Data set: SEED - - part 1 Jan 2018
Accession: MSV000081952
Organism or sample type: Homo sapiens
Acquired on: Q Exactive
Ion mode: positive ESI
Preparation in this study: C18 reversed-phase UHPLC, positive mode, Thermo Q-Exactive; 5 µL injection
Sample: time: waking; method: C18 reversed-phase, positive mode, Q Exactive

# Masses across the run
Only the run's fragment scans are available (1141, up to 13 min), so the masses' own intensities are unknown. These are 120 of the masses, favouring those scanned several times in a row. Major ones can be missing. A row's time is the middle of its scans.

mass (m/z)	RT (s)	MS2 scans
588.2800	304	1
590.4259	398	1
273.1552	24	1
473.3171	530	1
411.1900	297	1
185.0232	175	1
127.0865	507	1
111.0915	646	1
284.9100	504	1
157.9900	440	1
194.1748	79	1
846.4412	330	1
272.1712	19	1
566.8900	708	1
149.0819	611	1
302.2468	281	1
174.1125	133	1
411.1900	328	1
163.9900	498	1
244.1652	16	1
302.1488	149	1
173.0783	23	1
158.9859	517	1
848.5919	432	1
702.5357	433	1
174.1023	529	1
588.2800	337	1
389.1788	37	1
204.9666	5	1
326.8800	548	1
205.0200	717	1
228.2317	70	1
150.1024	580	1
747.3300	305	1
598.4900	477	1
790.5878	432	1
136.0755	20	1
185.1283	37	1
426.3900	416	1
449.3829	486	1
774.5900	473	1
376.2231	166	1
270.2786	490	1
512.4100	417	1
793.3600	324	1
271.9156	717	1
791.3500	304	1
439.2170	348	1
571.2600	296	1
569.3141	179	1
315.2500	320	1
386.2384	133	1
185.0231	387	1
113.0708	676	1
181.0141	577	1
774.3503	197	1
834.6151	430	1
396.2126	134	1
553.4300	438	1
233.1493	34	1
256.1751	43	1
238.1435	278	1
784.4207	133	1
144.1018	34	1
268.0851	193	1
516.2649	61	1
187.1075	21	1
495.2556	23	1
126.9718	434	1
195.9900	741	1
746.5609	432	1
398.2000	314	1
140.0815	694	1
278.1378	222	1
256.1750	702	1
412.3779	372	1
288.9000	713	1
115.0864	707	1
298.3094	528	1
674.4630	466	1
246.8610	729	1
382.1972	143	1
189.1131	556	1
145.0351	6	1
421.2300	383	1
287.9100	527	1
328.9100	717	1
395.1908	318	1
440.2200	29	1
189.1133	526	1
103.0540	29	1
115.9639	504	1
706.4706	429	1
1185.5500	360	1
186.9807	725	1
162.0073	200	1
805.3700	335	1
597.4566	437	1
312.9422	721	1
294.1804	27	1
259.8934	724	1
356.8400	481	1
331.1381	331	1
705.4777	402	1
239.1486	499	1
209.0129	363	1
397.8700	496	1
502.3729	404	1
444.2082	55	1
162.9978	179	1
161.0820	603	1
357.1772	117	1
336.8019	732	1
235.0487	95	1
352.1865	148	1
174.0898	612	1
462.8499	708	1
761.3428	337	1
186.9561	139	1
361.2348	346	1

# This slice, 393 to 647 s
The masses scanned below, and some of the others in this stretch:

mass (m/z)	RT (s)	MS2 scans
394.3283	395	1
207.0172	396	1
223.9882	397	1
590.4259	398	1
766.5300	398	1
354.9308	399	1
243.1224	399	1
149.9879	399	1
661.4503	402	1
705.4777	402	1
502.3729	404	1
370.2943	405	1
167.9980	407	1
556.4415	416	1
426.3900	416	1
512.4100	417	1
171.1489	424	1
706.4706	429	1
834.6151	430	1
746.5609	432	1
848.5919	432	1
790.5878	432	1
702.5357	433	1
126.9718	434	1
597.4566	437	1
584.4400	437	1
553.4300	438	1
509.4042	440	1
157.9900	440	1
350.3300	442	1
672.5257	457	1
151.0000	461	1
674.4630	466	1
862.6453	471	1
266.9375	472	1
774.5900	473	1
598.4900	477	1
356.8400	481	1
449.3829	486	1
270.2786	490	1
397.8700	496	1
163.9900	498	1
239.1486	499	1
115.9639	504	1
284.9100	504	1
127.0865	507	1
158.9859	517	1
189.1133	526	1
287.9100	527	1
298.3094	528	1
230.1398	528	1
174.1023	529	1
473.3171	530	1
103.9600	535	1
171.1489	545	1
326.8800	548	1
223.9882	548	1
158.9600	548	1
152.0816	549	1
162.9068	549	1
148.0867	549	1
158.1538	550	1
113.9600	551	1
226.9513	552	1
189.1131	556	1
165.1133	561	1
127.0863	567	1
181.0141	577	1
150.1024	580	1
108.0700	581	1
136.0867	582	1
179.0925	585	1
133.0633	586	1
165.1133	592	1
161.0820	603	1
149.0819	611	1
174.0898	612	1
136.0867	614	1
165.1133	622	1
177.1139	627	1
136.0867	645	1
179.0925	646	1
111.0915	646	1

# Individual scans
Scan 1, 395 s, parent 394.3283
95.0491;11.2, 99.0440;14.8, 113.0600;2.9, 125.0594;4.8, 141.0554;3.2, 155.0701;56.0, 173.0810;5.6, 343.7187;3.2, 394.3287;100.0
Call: Tentative composition C22H45NNaO3+. Another ion of the same compound would help confirm this.

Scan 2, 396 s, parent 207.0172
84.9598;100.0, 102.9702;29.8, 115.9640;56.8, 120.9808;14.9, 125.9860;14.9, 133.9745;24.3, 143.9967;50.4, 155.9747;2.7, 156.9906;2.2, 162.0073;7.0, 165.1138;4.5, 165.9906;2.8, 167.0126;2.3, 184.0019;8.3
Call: Reads as inorganic or metal-containing ion.

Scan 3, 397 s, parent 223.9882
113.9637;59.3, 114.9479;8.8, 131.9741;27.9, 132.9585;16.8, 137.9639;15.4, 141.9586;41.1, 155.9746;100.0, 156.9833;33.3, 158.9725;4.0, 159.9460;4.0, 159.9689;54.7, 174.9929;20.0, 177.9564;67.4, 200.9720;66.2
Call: Reads as inorganic or metal-containing ion.

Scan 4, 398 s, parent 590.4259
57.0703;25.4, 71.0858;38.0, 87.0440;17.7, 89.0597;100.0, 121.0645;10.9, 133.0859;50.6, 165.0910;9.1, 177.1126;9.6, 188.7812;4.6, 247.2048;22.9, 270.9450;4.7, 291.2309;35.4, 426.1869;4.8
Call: [M+NH4]+ of C31H56O9; a weak lead is CCCCCCCCCc1ccc(OCCOCCOCCOCCOCCOCCOCCOCCO)cc1 or something close to it. Class: Phenol ethers.
Assigned peaks:
  57.0703 C4H9+
  71.0858 C5H11+
  87.0440 C4H7O2+
  121.0645 C8H9O+
  165.0910 C10H13O2+
  247.2048 C17H27O+
  291.2309 C19H31O2+
Ranked candidates for C31H56O9 [M+NH4]+:
  CCCCCCCCCc1ccc(OCCOCCOCCOCCOCCOCCOCCOCCO)cc1 0.42
  CCCCCCC(C)(C)c1ccc(OCCOCCOCCOCCOCCOCCOCCOCCO)cc1 0.07
  CCC(C)CCC(CC)c1ccc(OCCOCCOCCOCCOCCOCCOCCOCCO)cc1 0.03
  not listed 0.48

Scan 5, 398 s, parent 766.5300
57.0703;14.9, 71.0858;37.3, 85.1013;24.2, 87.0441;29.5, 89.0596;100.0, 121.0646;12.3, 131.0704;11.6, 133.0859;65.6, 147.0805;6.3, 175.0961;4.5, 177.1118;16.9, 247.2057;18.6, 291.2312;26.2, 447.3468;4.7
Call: [M+NH4]+ of C39H72O13; a weak lead is CCCCCCCCCc1ccc(OCCOCCOCCOCCOCCOCCOCCOCCOCCOCCOCCOCCO)cc1 or something close to it. Class: Phenol ethers.
Assigned peaks:
  57.0703 C4H9+
  71.0858 C5H11+
  85.1013 C6H13+
  87.0441 C4H7O2+
  89.0596 C4H9O2+
  121.0646 C8H9O+
  131.0704 C6H11O3+
  133.0859 C6H13O3+
  147.0805 C10H11O+
  175.0961 C8H15O4+
  177.1118 C8H17O4+
  247.2057 C17H27O+
  291.2312 C19H31O2+
Ranked candidates for C39H72O13 [M+NH4]+:
  CCCCCCCCCc1ccc(OCCOCCOCCOCCOCCOCCOCCOCCOCCOCCOCCOCCO)cc1 0.34
  CCCCCCC(C)(C)c1ccc(OCCOCCOCCOCCOCCOCCOCCOCCOCCOCCOCCOCCO)cc1 0.10
  CCC(C)CCC(CC)c1ccc(OCCOCCOCCOCCOCCOCCOCCOCCOCCOCCOCCOCCO)cc1 0.06
  CCCCC(CCCC)c1ccc(OCCOCCOCCOCCOCCOCCOCCOCCOCCOCCOCCOCCO)cc1 0.03
  not listed 0.47

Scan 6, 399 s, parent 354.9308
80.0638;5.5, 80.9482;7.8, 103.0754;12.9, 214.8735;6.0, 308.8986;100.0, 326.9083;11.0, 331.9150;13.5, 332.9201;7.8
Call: Reads as inorganic or metal-containing ion.

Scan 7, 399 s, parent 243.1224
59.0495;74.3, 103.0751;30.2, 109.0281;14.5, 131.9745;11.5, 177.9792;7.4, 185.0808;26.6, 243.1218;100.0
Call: Ion formula C12H19O5+; adduct and structure open.
Assigned peaks:
  59.0495 C3H7O+
  103.0751 C5H11O2+
  109.0281 C6H5O2+
  185.0808 C9H13O4+ (loss of C3H6O)
  243.1218 C12H19O5+ (precursor)

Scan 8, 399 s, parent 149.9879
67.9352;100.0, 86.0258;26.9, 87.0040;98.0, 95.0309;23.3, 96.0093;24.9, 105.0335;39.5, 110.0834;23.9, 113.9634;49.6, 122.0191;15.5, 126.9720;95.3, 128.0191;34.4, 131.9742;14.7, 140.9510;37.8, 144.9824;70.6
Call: Reads as inorganic or metal-containing ion. This scan alone may not settle the call.

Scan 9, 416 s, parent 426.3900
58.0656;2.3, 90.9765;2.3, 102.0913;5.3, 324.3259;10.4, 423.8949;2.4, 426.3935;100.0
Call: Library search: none. Formula: undetermined. Small ions: 102.0913 C5H12NO+, 58.0656 C3H8N+.

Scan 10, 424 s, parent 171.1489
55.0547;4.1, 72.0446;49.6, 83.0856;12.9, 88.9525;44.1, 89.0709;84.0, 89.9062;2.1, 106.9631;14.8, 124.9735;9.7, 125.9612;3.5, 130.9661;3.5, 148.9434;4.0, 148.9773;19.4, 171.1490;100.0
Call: Ion formula C9H19N2O+; adduct and structure open.
Assigned peaks:
  55.0547 C4H7+
  72.0446 C3H6NO+ (loss of C6H13N)
  83.0856 C6H11+ (loss of C3H8N2O)
  89.0709 C3H9N2O+ (loss of C6H10)
  171.1490 C9H19N2O+ (precursor)
Ranked candidates for C9H18N2O [M+H]+:
  3-Cyclohexyl-1,1-dimethylurea, CN(C)C(=O)NC1CCCCC1 0.37
  not listed 0.63

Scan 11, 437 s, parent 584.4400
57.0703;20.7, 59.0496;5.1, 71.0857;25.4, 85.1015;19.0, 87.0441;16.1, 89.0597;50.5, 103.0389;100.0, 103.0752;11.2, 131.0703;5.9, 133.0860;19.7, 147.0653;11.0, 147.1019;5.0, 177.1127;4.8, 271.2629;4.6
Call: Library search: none. Formula: undetermined. Small ions: 147.1019 C7H15O3+, 147.0653 C6H11O4+, 133.0860 C6H13O3+, 131.0703 C6H11O3+, 103.0752 C5H11O2+, 103.0389 C4H7O3+, 89.0597 C4H9O2+, 87.0441 C4H7O2+, 85.1015 C6H13+, 71.0857 C5H11+, 59.0496 C3H7O+, 57.0703 C4H9+.

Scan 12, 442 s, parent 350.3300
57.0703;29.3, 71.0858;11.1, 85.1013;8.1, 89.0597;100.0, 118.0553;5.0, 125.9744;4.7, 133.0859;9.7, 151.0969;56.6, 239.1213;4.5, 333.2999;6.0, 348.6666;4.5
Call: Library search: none. Formula: undetermined. Small ions: 133.0859 C6H13O3+, 89.0597 C4H9O2+, 85.1013 C6H13+, 71.0858 C5H11+, 57.0703 C4H9+.

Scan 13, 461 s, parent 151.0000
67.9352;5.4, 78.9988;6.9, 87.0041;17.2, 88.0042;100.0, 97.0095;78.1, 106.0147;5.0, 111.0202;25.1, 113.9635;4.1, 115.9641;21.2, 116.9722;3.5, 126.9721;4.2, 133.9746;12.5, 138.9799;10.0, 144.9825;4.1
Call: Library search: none. Formula: undetermined. Losses from the precursor: NH3 to 133.9746, H2O + NH3 to 115.9641.

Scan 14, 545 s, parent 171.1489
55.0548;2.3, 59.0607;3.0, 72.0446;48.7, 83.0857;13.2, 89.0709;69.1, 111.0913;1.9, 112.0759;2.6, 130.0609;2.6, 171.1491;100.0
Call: C9H19N2O+; most likely C9H18N2O as [M+H]+. No structure assigned.
Assigned peaks:
  59.0607 C2H7N2+
  72.0446 C3H6NO+ (loss of C6H13N)
  83.0857 C6H11+ (loss of C3H8N2O)
  89.0709 C3H9N2O+ (loss of C6H10)
  171.1491 C9H19N2O+ (precursor)
Ranked candidates for C9H18N2O [M+H]+:
  3-Cyclohexyl-1,1-dimethylurea, CN(C)C(=O)NC1CCCCC1 0.28
  not listed 0.72

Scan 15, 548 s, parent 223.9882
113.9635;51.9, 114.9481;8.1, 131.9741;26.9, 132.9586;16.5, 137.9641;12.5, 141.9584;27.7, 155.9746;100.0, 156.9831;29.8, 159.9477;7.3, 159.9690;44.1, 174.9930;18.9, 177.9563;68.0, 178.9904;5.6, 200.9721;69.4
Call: Reads as inorganic or metal-containing ion.

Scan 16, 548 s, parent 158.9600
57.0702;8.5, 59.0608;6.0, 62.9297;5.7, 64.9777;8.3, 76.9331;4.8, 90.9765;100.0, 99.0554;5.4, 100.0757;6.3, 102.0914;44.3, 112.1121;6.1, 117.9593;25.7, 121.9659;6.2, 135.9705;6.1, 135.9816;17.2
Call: Reads as inorganic or metal-containing ion.

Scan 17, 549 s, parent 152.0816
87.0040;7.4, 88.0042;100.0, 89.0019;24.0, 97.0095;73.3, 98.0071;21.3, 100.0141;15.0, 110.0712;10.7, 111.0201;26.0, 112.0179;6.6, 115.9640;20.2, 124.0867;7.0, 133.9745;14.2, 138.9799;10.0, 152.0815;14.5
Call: Tentative composition C7H10N3O+. This scan alone may not settle the call. Some main peaks are unassigned, so the spectrum may be mixed.

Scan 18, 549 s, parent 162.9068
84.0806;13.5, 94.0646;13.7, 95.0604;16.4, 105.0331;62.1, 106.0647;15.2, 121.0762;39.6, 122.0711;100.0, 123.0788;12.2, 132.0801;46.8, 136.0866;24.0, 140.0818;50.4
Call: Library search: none. Formula: undetermined.

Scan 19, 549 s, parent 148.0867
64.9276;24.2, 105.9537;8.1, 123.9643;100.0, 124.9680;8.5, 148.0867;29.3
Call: Tentative composition C8H10N3+. Another ion of the same compound would help confirm this. Some main peaks are unassigned, so the spectrum may be mixed.

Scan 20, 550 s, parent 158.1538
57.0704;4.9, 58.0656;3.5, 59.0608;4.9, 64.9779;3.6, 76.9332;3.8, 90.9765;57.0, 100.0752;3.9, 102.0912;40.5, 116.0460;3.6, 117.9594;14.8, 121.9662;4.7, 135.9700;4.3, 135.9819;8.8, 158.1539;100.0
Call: C9H20NO+; most likely C9H19NO as [M+H]+. No structure assigned.

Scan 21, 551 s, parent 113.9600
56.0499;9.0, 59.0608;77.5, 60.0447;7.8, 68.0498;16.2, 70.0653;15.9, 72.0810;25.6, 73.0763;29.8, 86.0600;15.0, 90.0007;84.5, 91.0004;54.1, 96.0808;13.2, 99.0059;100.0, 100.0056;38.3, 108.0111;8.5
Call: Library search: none. Formula: undetermined.

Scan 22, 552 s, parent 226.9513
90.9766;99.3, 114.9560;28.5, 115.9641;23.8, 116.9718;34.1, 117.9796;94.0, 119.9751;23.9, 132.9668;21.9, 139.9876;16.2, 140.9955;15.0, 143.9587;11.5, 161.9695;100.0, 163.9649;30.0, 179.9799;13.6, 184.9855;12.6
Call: Reads as salt cluster ion.

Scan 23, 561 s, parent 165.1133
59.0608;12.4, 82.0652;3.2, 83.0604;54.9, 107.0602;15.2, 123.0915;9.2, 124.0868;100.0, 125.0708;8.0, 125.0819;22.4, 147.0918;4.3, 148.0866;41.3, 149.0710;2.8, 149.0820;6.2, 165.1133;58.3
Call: Ion formula C8H13N4+; adduct and structure open.
Assigned peaks:
  59.0608 C2H7N2+
  83.0604 C4H7N2+ (loss of C4H6N2)
  107.0602 C6H7N2+ (loss of C2H6N2)
  123.0915 C7H11N2+ (loss of CH2N2)
  124.0868 C6H10N3+ (loss of C2H3N)
  125.0819 C5H9N4+ (loss of C3H4)
  148.0866 C8H10N3+ (loss of NH3)
  149.0820 C7H9N4+ (loss of CH4)
  165.1133 C8H13N4+ (precursor)

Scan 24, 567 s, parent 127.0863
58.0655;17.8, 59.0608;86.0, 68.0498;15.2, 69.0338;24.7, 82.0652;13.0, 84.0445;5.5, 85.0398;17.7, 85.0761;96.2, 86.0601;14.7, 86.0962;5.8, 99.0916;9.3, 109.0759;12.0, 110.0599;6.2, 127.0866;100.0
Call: Ion formula C6H11N2O+; adduct and structure open.
Assigned peaks:
  58.0655 C3H8N+ (loss of C3H3NO)
  59.0608 C2H7N2+ (loss of C4H4O)
  68.0498 C4H6N+ (loss of C2H5NO)
  69.0338 C4H5O+ (loss of C2H6N2)
  82.0652 C5H8N+ (loss of CH3NO)
  84.0445 C4H6NO+ (loss of C2H5N)
  85.0398 C3H5N2O+ (loss of C3H6)
  85.0761 C4H9N2+ (loss of C2H2O)
  86.0601 C4H8NO+ (loss of C2H3N)
  99.0916 C5H11N2+ (loss of CO)
  109.0759 C6H9N2+ (loss of H2O)
  110.0599 C6H8NO+ (loss of NH3)
  127.0866 C6H11N2O+ (precursor)

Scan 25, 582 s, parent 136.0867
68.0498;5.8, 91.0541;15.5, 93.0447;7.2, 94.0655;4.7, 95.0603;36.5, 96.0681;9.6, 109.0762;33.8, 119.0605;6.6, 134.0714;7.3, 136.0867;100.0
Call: Ion formula C7H10N3+; adduct and structure open.
Assigned peaks:
  68.0498 C4H6N+ (loss of C3H4N2)
  93.0447 C5H5N2+ (loss of C2H5N)
  94.0655 C6H8N+ (loss of CH2N2)
  95.0603 C5H7N2+ (loss of C2H3N)
  109.0762 C6H9N2+ (loss of HCN)
  119.0605 C7H7N2+ (loss of NH3)
  136.0867 C7H10N3+ (precursor)

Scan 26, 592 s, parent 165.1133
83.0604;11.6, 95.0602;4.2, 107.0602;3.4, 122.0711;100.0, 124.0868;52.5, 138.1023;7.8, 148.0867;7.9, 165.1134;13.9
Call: Ion formula C8H13N4+; adduct and structure open.
Assigned peaks:
  83.0604 C4H7N2+ (loss of C4H6N2)
  95.0602 C5H7N2+ (loss of C3H6N2)
  122.0711 C6H8N3+ (loss of C2H5N)
  124.0868 C6H10N3+ (loss of C2H3N)
  138.1023 C7H12N3+ (loss of HCN)
  148.0867 C8H10N3+ (loss of NH3)
  165.1134 C8H13N4+ (precursor)

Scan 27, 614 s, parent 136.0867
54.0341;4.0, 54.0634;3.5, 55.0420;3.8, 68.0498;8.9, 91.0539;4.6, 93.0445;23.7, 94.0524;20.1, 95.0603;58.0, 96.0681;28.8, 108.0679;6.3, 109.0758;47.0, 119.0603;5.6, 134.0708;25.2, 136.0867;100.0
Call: Ion formula C7H10N3+; adduct and structure open.
Assigned peaks:
  54.0341 C3H4N+ (loss of C4H6N2)
  68.0498 C4H6N+ (loss of C3H4N2)
  93.0445 C5H5N2+ (loss of C2H5N)
  94.0524 C5H6N2+•
  95.0603 C5H7N2+ (loss of C2H3N)
  108.0679 C6H8N2+•
  109.0758 C6H9N2+ (loss of HCN)
  119.0603 C7H7N2+ (loss of NH3)
  136.0867 C7H10N3+ (precursor)

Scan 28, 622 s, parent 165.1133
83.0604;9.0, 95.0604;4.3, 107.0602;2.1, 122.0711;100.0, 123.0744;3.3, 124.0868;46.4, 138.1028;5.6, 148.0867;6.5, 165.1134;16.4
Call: Ion formula C8H13N4+; adduct and structure open.
Assigned peaks:
  83.0604 C4H7N2+ (loss of C4H6N2)
  95.0604 C5H7N2+ (loss of C3H6N2)
  122.0711 C6H8N3+ (loss of C2H5N)
  124.0868 C6H10N3+ (loss of C2H3N)
  138.1028 C7H12N3+ (loss of HCN)
  148.0867 C8H10N3+ (loss of NH3)
  165.1134 C8H13N4+ (precursor)

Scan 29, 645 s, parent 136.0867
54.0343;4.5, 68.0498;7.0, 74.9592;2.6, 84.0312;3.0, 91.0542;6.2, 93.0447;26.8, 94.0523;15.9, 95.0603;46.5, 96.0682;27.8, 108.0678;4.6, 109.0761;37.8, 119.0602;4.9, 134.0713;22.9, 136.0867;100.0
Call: Ion formula C7H10N3+; adduct and structure open.
Assigned peaks:
  54.0343 C3H4N+ (loss of C4H6N2)
  68.0498 C4H6N+ (loss of C3H4N2)
  93.0447 C5H5N2+ (loss of C2H5N)
  94.0523 C5H6N2+•
  95.0603 C5H7N2+ (loss of C2H3N)
  109.0761 C6H9N2+ (loss of HCN)
  119.0602 C7H7N2+ (loss of NH3)
  136.0867 C7H10N3+ (precursor)

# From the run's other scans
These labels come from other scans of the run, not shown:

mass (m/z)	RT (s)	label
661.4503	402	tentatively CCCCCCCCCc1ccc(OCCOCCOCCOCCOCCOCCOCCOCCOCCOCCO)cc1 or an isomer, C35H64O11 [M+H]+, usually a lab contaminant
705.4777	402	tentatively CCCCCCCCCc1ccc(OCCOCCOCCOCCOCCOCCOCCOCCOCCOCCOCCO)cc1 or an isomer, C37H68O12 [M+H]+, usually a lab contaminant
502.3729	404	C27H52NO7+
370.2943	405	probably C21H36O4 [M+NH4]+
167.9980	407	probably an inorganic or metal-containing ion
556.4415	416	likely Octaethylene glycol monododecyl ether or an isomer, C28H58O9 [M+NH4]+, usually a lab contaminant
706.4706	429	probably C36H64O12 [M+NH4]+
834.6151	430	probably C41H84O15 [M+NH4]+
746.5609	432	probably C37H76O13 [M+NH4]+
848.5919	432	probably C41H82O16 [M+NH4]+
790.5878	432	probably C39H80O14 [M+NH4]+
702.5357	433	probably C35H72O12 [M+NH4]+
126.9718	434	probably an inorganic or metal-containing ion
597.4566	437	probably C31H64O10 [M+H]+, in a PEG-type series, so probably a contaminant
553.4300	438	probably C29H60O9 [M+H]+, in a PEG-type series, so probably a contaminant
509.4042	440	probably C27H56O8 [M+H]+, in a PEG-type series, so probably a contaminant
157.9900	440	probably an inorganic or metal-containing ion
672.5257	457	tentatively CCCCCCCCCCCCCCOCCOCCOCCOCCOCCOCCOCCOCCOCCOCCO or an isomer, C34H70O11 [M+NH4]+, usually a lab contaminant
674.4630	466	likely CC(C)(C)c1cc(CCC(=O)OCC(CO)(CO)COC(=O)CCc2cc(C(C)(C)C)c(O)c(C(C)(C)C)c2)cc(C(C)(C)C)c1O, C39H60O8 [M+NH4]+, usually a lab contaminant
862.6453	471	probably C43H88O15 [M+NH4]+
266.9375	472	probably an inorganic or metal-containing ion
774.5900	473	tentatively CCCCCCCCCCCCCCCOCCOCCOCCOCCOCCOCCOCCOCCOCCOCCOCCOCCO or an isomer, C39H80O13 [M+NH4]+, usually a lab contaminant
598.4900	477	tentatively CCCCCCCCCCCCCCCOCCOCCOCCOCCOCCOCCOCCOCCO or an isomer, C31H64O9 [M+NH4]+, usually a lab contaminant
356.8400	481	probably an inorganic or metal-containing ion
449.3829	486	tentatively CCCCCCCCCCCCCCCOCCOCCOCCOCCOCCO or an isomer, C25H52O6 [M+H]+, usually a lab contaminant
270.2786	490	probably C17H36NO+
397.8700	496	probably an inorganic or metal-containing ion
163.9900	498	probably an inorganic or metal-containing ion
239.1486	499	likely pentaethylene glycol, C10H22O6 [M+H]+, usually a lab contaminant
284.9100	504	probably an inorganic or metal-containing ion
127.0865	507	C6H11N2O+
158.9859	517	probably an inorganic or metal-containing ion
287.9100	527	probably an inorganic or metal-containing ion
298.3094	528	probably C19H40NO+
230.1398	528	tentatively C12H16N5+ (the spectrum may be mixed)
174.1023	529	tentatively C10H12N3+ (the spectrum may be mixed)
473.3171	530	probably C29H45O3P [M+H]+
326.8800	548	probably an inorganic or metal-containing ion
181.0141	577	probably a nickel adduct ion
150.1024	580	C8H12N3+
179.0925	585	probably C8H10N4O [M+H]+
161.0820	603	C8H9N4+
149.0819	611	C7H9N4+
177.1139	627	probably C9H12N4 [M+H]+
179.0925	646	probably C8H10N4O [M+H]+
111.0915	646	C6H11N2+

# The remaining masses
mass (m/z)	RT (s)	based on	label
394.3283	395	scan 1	tentatively C22H45NNaO3+
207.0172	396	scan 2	probably an inorganic or metal-containing ion
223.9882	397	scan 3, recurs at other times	probably an inorganic or metal-containing ion (perhaps background, or a peak's tail)
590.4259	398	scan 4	tentatively CCCCCCCCCc1ccc(OCCOCCOCCOCCOCCOCCOCCOCCO)cc1 or an isomer, C31H56O9 [M+NH4]+, usually a lab contaminant
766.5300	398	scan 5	tentatively CCCCCCCCCc1ccc(OCCOCCOCCOCCOCCOCCOCCOCCOCCOCCOCCOCCO)cc1 or an isomer, C39H72O13 [M+NH4]+, usually a lab contaminant
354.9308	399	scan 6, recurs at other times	probably an inorganic or metal-containing ion (perhaps background, or a peak's tail)
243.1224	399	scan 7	C12H19O5+
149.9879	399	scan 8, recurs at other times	probably an inorganic or metal-containing ion (perhaps background, or a peak's tail)
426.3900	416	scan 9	not assigned
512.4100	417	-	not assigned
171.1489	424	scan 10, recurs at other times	C9H19N2O+ (perhaps background, or a peak's tail)
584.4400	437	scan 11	not assigned
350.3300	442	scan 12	not assigned
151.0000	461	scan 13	not assigned
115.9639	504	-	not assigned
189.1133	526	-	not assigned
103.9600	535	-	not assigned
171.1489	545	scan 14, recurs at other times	probably C9H18N2O [M+H]+ (perhaps background, or a peak's tail)
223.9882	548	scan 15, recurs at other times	probably an inorganic or metal-containing ion (perhaps background, or a peak's tail)
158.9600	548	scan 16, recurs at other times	probably an inorganic or metal-containing ion (perhaps background, or a peak's tail)
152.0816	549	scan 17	tentatively C7H10N3O+ (the spectrum may be mixed)
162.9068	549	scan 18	not assigned
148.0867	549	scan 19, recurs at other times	tentatively C8H10N3+ (the spectrum may be mixed) (perhaps background, or a peak's tail)
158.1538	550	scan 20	probably C9H19NO [M+H]+
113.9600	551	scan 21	not assigned
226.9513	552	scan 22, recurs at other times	probably a salt cluster ion (perhaps background, or a peak's tail)
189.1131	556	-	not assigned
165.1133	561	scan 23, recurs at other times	C8H13N4+ (perhaps background, or a peak's tail)
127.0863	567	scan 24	C6H11N2O+
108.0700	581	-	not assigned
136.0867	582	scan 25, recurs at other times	C7H10N3+ (perhaps background, or a peak's tail)
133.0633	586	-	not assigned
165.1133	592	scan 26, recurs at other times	C8H13N4+ (perhaps background, or a peak's tail)
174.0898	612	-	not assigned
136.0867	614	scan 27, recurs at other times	C7H10N3+ (perhaps background, or a peak's tail)
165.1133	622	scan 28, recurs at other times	C8H13N4+ (perhaps background, or a peak's tail)
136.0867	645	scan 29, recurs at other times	C7H10N3+ (perhaps background, or a peak's tail)